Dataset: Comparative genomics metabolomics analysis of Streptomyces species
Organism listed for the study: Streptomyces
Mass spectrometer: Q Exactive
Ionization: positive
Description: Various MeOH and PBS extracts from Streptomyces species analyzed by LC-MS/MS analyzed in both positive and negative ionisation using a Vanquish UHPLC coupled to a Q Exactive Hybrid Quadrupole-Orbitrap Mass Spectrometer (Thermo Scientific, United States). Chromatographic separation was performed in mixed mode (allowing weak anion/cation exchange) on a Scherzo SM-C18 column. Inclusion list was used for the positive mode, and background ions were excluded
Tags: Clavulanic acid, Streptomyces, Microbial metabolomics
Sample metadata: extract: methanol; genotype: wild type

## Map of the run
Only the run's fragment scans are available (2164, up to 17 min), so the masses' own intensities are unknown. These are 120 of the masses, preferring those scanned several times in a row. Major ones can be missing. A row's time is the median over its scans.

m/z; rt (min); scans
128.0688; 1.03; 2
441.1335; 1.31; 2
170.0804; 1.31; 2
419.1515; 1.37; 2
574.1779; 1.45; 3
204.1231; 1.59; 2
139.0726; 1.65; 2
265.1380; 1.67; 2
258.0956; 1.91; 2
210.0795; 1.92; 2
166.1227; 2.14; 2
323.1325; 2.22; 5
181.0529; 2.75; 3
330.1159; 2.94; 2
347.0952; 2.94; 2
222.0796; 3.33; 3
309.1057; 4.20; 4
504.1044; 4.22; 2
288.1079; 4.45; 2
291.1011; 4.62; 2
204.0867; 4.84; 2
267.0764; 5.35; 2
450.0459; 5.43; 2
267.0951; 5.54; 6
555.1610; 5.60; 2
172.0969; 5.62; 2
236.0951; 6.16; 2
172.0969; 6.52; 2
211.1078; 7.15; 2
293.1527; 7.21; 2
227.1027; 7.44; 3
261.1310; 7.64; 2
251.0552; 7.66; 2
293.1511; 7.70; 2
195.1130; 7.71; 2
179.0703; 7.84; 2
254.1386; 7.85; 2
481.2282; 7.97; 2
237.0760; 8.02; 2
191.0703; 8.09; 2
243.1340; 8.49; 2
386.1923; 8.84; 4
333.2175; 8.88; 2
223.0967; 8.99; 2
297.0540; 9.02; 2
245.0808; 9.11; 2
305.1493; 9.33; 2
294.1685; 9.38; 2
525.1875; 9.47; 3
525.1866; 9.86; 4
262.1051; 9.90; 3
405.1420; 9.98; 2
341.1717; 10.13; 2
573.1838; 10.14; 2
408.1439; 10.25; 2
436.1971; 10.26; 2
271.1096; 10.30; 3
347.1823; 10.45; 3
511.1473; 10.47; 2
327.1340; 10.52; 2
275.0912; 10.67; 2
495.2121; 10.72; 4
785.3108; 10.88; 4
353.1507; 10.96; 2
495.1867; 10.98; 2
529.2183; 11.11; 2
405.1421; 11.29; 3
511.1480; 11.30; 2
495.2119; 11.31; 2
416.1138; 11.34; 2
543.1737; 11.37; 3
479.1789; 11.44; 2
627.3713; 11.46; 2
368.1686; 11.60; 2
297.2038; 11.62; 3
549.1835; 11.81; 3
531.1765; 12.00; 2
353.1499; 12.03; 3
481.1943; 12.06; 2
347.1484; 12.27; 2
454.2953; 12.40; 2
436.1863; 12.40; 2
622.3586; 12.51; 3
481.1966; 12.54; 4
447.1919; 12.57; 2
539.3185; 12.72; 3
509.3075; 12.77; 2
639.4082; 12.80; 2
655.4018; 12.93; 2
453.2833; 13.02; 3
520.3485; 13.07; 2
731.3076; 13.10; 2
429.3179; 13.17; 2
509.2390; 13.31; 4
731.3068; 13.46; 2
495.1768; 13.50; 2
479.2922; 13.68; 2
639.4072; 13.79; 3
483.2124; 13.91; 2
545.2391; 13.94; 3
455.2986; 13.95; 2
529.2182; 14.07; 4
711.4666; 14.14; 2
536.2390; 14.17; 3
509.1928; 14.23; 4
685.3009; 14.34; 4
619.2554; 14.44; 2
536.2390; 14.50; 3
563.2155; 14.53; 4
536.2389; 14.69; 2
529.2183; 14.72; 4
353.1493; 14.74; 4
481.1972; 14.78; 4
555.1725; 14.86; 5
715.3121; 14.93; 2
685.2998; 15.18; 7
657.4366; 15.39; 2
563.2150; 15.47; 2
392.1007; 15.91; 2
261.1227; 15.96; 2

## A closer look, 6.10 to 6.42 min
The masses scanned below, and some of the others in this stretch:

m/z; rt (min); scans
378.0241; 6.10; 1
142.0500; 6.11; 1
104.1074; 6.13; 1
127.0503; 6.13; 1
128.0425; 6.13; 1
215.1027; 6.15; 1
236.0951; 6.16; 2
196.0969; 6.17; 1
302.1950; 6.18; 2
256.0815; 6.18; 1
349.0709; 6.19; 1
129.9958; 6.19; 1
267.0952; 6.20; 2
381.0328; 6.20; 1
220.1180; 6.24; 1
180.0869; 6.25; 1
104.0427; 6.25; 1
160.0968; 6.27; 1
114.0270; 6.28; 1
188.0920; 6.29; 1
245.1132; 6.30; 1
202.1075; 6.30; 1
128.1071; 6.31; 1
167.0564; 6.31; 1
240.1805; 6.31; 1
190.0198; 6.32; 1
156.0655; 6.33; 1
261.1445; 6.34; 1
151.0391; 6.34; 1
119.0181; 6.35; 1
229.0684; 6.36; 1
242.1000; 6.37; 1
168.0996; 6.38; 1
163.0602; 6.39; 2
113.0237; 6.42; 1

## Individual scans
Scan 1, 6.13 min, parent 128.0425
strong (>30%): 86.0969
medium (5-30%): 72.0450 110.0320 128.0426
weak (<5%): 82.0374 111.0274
Losses from the precursor: H2O to 110.0320. No formula scored well. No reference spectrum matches.

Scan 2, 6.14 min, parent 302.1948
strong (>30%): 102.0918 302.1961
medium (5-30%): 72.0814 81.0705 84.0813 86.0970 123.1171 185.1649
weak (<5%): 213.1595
Ion C15H28NO5+, likely [M+H]+ of C15H27NO5; structure open. (p = 0.70).
Peak formulas, by exact mass: 72.0814: C4H10N+; 81.0705: C6H9+; 84.0813: C5H10N+; 86.0970: C5H12N+; 102.0918: C5H12NO+; 123.1171: C9H15+; 302.1961: precursor
Candidates for C15H27NO5 [M+H]+, with the chance of each: CC1(C)CC(OC(=O)CCC(=O)O)CC(C)(C)N1CCO, p=0.18; CCON1C(C)(C)CC(OC(=O)CCC(=O)O)CC1(C)C, p=0.05; something else, p=0.77

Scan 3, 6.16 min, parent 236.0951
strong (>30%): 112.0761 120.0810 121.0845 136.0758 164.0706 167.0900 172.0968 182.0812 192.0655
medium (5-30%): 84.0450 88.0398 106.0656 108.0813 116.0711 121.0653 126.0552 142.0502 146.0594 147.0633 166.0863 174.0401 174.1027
Ion formula C9H18NO4S+; adduct and structure open. A better scan would help confirm this. (p = 0.91).
Peak formulas, by exact mass: 84.0450: C4H6NO+; 88.0398: C3H6NO2+; 106.0656: C7H8N+; 108.0813: C7H10N+; 112.0761: C6H10NO+; 116.0711: C5H10NO2+; 120.0810: C8H10N+; 121.0653: C8H9O+; 126.0552: C6H8NO2+; 136.0758: C8H10NO+; 142.0502: C6H8NO3+; 164.0706: C9H10NO2+; 166.0863: C9H12NO2+; 172.0968: C8H14NO3+; 182.0812: C9H12NO3+

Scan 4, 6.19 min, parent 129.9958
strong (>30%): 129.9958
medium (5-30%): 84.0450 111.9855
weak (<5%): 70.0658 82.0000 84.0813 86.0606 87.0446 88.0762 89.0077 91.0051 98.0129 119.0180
Losses from the precursor: H2O to 111.9855. No formula scored well. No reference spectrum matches.

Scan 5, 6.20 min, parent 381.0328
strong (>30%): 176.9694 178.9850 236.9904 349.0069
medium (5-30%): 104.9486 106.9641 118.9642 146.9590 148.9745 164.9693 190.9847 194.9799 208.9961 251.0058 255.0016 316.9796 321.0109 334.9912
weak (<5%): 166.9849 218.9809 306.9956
Losses from the precursor: CH4O to 349.0069, C2H6O to 334.9912. No formula scored well. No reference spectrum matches.

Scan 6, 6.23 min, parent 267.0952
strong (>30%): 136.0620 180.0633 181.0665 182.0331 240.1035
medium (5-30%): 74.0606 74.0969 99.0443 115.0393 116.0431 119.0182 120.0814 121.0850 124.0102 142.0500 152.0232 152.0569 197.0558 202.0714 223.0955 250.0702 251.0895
Ion formula C10H16N2NaO5+; adduct and structure open. This ion alone may not settle the call.

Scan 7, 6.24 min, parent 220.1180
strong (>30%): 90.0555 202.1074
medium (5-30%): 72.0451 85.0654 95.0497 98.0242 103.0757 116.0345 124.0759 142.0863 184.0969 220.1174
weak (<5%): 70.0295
pantothenic acid, C9H17NO5, [M+H]+, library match (level 2). SMILES CC(C)(CO)C(O)C(=O)NCCC(=O)O Stereochemistry is not determined.
Peak formulas, by exact mass: 70.0295: C3H4NO+; 72.0451: C3H6NO+; 85.0654: C5H9O+; 90.0555: C3H8NO2+; 95.0497: C6H7O+; 98.0242: C4H4NO2+; 103.0757: C5H11O2+; 116.0345: C4H6NO3+; 124.0759: C7H10NO+; 142.0863: C7H12NO2+; 184.0969: C9H14NO3+; 202.1074: C9H16NO4+; 220.1174: precursor

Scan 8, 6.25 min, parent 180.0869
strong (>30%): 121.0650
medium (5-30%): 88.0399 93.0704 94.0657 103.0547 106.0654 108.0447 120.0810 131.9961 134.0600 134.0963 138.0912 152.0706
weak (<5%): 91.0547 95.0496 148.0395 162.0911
Tentative composition C6H14NO5+. A better scan would help confirm this. Much of the strong signal is not assigned to this ion.

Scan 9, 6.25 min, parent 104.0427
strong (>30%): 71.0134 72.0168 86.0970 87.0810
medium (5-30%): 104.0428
Losses from the precursor: CH4O to 72.0168. No formula scored well. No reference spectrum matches.

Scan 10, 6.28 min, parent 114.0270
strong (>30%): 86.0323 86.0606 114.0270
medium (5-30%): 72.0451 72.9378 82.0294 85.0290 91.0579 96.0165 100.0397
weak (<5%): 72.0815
Losses from the precursor: H2O to 96.0165, CO to 86.0323. No formula scored well. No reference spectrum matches.

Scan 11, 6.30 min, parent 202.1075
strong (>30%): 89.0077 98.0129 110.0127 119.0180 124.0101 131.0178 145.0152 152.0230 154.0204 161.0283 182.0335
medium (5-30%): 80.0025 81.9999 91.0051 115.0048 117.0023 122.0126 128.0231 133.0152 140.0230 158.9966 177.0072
Ion formula C9H16NO4+; adduct and structure open. A better scan would help confirm this. Much of the strong signal is not assigned to this ion.

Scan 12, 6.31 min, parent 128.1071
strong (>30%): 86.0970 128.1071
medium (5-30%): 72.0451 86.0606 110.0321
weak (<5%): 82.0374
Ion formula C7H14NO+; adduct and structure open. (p = 1.00).
Peak formulas, by exact mass: 72.0451: C3H6NO+; 86.0606: C4H8NO+; 86.0970: C5H12N+; 128.1071: precursor

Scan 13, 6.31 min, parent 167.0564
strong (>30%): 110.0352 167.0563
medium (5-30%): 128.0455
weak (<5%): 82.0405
Ion C6H7N4O2+, likely [M+H]+ of C6H6N4O2; structure open. (p = 1.00). Class: Imidazopyrimidines.
Peak formulas, by exact mass: 82.0405: C3H4N3+; 110.0352: C4H4N3O+; 128.0455: C4H6N3O2+; 167.0563: precursor
Candidates for C6H6N4O2 [M+H]+, with the chance of each: 1-Methylxanthine, Cn1c(=O)[nH]c2nc[nH]c2c1=O, p=0.46; 3-imino-5-methylpyrrolo[3,4-c]pyrazole-4,6-diol, Cn1c(O)c2c(c1O)C(=N)N=N2, p=0.07; 2-methoxy-1,7-dihydropurin-6-one, COc1nc2nc[nH]c2c(=O)[nH]1, p=0.04; something else, p=0.43

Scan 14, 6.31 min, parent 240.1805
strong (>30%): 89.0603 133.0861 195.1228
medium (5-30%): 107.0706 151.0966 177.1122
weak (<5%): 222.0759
Likely 3,6,9,12-Tetraoxatetradecan-1-ol, CCOCCOCCOCCOCCO (C10H22O5, [M+NH4]+). (p = 0.73). Class: Organooxygen compounds.
Peak formulas, by exact mass: 89.0603: C4H9O2+; 107.0706: C4H11O3+; 151.0966: C6H15O4+; 177.1122: C8H17O4+; 195.1228: C8H19O5+
Candidates for C10H22O5 [M+NH4]+, with the chance of each: 3,6,9,12-Tetraoxatetradecan-1-ol, CCOCCOCCOCCOCCO, p=0.73; something else, p=0.27

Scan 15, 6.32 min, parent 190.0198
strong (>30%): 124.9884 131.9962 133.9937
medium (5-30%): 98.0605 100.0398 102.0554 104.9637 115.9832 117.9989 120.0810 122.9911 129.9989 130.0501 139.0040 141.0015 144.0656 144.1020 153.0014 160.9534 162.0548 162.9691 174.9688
Losses from the precursor: C2H4O2 to 129.9989. No formula scored well. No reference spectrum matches.

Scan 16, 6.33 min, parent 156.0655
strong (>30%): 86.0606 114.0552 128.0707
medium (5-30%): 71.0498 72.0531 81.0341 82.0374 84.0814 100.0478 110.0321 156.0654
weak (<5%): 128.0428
Ion formula C7H10NO3+; adduct and structure open. (p = 0.98).
Peak formulas, by exact mass: 71.0498: C4H7O+; 81.0341: C5H5O+; 84.0814: C5H10N+; 86.0606: C4H8NO+; 114.0552: C5H8NO2+; 128.0707: C6H10NO2+; 156.0654: precursor

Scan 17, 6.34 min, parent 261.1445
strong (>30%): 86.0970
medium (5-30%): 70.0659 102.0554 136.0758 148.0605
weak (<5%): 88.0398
Formula C11H20N2O5, ion [M+H]+. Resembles Leu-Glu (CC(C)CC(N)C(=O)NC(CCC(=O)O)C(=O)O) but not peak for peak; possibly an isomer. Alternative with the same formula: Isoleucylglutamate (CCC(C)C(N)C(=O)NC(CCC(=O)O)C(=O)O).
Peak formulas, by exact mass: 70.0659: C4H8N+; 86.0970: C5H12N+; 102.0554: C4H8NO2+; 136.0758: C8H10NO+; 148.0605: C5H10NO4+

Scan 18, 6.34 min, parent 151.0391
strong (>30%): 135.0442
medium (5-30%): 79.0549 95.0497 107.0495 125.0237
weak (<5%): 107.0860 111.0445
Ion formula C8H7O3+; adduct and structure open.

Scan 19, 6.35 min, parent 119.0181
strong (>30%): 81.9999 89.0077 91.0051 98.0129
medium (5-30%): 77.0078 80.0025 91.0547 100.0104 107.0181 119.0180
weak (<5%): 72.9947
Losses from the precursor: CH2O to 89.0077. No formula scored well. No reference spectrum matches.

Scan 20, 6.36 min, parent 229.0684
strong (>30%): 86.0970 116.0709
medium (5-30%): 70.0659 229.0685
No formula scored well. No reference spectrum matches.

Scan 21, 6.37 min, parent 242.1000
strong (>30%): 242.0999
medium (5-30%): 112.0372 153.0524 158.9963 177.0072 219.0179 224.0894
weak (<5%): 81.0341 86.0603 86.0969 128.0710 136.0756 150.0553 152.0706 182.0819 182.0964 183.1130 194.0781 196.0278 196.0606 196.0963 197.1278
Ion formula C9H17NNaO5+; adduct and structure open. (p = 0.91).
Peak formulas, by exact mass: 81.0341: C5H5O+; 86.0603: C4H8NO+; 86.0969: C5H12N+; 112.0372: C3H7NNaO2+; 128.0710: C6H10NO2+; 136.0756: C8H10NO+; 150.0553: C8H8NO2+; 152.0706: C8H10NO2+; 153.0524: C6H10NaO3+; 182.0819: C9H12NO3+; 224.0894: C9H15NNaO4+; 242.0999: precursor

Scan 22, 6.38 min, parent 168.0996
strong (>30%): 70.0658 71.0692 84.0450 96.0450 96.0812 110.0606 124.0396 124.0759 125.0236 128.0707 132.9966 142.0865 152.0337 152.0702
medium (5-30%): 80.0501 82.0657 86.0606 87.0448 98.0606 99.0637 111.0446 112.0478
Ion formula C7H15NNaO2+; adduct and structure open. This ion alone may not settle the call.

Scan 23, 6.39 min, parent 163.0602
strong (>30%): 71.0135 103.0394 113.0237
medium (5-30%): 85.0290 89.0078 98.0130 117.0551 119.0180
Ion formula C6H11O5+; adduct and structure open. (p = 1.00).
Peak formulas, by exact mass: 71.0135: C3H3O2+; 85.0290: C4H5O2+; 103.0394: C4H7O3+; 113.0237: C5H5O3+; 117.0551: C5H9O3+

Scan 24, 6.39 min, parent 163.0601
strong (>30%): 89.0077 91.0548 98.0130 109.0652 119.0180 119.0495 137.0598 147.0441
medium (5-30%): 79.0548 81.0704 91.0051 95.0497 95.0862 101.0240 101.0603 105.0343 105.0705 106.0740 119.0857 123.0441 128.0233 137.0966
Ion formula C6H11O5+; adduct and structure open. A better scan would help confirm this. Much of the strong signal is not assigned to this ion.

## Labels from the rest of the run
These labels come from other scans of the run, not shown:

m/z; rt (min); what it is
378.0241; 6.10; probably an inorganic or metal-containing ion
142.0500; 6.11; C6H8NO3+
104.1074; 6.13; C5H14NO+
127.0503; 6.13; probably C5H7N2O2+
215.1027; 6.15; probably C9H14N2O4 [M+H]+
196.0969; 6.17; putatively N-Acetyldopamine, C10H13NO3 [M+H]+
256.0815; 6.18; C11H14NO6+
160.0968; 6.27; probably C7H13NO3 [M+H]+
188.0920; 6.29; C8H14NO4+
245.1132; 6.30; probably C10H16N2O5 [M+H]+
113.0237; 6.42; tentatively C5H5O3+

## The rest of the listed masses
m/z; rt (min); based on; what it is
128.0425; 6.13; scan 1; unknown
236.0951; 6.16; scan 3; probably C9H18NO4S+
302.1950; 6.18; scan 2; probably C15H27NO5 [M+H]+
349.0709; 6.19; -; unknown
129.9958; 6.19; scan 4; unknown
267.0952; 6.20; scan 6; probably C10H16N2NaO5+
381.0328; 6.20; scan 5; unknown
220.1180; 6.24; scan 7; putatively pantothenic acid, C9H17NO5 [M+H]+
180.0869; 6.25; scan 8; tentatively C6H14NO5+ (the spectrum may be mixed)
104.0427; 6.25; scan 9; unknown
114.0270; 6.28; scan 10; unknown
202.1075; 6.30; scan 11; probably C9H16NO4+ (the spectrum may be mixed)
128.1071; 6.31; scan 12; C7H14NO+
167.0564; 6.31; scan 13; probably C6H6N4O2 [M+H]+
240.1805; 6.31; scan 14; likely 3,6,9,12-Tetraoxatetradecan-1-ol, C10H22O5 [M+NH4]+, usually a lab contaminant
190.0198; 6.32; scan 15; unknown
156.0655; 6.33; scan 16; C7H10NO3+
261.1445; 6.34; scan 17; tentatively Leu-Glu or an isomer, C11H20N2O5 [M+H]+
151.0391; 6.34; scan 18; probably C8H7O3+
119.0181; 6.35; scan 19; unknown
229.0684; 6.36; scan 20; unknown
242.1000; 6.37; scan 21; C9H17NNaO5+
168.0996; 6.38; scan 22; probably C7H15NNaO2+
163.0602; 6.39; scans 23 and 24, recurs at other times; C6H11O5+ (perhaps background, or a peak's tail)